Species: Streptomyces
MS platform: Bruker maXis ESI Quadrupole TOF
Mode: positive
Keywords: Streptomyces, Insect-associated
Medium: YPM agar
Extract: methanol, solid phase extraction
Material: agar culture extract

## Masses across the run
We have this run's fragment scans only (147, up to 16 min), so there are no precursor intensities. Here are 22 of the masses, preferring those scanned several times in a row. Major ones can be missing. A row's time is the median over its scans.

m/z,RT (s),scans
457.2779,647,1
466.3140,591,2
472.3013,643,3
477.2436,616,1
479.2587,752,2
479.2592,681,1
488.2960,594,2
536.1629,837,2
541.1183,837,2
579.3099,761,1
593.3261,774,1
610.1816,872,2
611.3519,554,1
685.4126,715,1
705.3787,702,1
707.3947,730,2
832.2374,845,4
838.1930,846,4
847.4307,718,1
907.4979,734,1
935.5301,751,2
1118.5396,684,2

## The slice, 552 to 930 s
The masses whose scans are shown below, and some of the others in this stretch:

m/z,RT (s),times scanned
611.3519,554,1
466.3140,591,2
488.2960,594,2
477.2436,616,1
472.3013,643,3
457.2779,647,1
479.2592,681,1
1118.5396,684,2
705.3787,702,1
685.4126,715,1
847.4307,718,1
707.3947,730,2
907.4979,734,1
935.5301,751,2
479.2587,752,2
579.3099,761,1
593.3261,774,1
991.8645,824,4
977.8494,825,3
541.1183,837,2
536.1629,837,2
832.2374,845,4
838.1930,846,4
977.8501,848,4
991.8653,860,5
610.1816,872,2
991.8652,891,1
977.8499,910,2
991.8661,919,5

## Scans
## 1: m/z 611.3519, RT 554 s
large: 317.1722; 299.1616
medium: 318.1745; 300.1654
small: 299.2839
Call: Candidate ion formulas, none certain: C29H56O11P+, score 0.11.

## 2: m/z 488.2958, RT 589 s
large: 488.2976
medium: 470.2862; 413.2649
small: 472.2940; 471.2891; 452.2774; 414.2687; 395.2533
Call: [M+Na]+ of C26H43NO6; probably glycocholic acid, CC(CCC(=O)NCC(=O)O)C1CCC2C3C(O)CC4CC(O)CCC4(C)C3CC(O)C12C or a near isomer. Class: Steroids and steroid derivatives.
Chance of each structure for C26H43NO6 [M+Na]+: glycocholic acid, CC(CCC(=O)NCC(=O)O)C1CCC2C3C(O)CC4CC(O)CCC4(C)C3CC(O)C12C: 0.39; CC(CCC(=O)NCC(=O)O)C1CCC2C3CC(O)C4CC(O)CCC4(C)C3CC(O)C12C: 0.11; CC(CCC(=O)NCC(=O)O)C1CCC2C3(O)CCC4CC(O)CCC4(C)C3CC(O)C12C: 0.05; none of these: 0.45
Peak assignments: m/z 488.2976 C26H43NNaO6+ precursor; m/z 470.2862 C26H41NNaO5+ (H2O lost); m/z 413.2649 C24H38NaO4+ (C2H5NO2 lost); m/z 395.2533 C24H36NaO3+ (C2H7NO3 lost)

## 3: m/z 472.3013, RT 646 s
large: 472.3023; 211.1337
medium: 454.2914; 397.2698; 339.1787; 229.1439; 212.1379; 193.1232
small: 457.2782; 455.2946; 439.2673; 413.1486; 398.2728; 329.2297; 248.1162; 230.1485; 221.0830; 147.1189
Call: [M+Na]+ of C26H43NO5; probably Glycoursodeoxycholic acid, CC(CCC(=O)NCC(=O)O)C1CCC2C3C(O)CC4CC(O)CCC4(C)C3CCC12C or a near isomer. Class: Steroids and steroid derivatives. This scan alone may not settle the call.
Peak assignments: m/z 472.3023 C26H43NNaO5+ precursor; m/z 454.2914 C26H41NNaO4+ (H2O lost); m/z 397.2698 C24H38NaO3+ (C2H5NO2 lost); m/z 221.0830 C12H13O4+; m/z 211.1337 C12H19O3+; m/z 193.1232 C12H17O2+; m/z 147.1189 C11H15+

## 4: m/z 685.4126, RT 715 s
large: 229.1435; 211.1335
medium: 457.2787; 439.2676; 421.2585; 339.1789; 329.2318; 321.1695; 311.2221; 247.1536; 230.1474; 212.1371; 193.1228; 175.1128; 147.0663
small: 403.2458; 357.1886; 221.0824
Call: Best ion formula, uncertain: C36H61O12+.
Peak assignments: m/z 457.2787 C24H41O8+; m/z 439.2676 C24H39O7+; m/z 421.2585 C24H37O6+; m/z 403.2458 C24H35O5+; m/z 329.2318 C18H33O5+; m/z 321.1695 C18H25O5+; m/z 311.2221 C18H31O4+; m/z 247.1536 C12H23O5+; m/z 229.1435 C12H21O4+; m/z 211.1335 C12H19O3+; m/z 193.1228 C12H17O2+; m/z 175.1128 C12H15O+; m/z 147.0663 C6H11O4+

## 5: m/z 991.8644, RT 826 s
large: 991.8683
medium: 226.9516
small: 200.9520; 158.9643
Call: Likely siloxane background ion. This scan alone may not settle the call.

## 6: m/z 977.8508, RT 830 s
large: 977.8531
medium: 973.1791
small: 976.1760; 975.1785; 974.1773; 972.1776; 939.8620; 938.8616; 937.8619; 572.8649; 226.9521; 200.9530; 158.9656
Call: Likely siloxane background ion. This scan alone may not settle the call.

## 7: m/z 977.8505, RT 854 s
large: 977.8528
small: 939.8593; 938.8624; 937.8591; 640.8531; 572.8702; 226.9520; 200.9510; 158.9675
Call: Likely siloxane background ion. This scan alone may not settle the call.

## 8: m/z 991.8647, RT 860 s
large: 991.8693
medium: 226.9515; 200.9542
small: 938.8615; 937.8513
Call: Likely siloxane background ion. This scan alone may not settle the call.

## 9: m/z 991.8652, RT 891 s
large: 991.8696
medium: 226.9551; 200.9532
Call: Likely siloxane background ion. This scan alone may not settle the call.

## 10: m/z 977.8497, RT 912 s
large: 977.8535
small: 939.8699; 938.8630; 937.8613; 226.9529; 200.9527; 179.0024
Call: Likely siloxane background ion. This scan alone may not settle the call.

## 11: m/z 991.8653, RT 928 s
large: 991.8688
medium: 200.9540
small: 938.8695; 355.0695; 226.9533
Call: Likely siloxane background ion. This scan alone may not settle the call.

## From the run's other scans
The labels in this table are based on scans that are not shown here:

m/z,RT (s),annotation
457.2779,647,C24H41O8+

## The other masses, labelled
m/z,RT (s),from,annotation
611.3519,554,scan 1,unassigned
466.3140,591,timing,probably [M+H]+ of the molecule that gives 488.2960 (likely glycocholic acid or an isomer)
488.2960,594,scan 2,"likely glycocholic acid or an isomer, C26H43NO6 [M+Na]+"
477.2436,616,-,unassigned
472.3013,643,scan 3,"likely Glycoursodeoxycholic acid or an isomer, C26H43NO5 [M+Na]+"
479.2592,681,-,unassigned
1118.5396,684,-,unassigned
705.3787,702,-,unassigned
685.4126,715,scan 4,tentatively C36H61O12+
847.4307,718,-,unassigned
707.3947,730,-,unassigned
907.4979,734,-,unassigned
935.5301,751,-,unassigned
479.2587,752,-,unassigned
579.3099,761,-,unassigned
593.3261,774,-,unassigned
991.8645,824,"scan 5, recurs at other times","probably a siloxane background ion (perhaps background, or a peak's tail)"
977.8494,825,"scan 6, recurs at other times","probably a siloxane background ion (perhaps background, or a peak's tail)"
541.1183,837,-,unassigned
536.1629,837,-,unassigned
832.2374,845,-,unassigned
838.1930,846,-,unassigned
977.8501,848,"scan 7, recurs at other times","probably a siloxane background ion (perhaps background, or a peak's tail)"
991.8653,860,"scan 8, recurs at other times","probably a siloxane background ion (perhaps background, or a peak's tail)"
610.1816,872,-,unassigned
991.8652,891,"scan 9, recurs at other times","probably a siloxane background ion (perhaps background, or a peak's tail)"
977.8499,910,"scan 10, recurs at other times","probably a siloxane background ion (perhaps background, or a peak's tail)"
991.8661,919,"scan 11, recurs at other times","probably a siloxane background ion (perhaps background, or a peak's tail)"

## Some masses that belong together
- At 594 s, 2 masses probably come from one molecule, likely glycocholic acid or an isomer (C26H43NO6): 488.2960 [M+Na]+ and 466.3140 [M+H]+.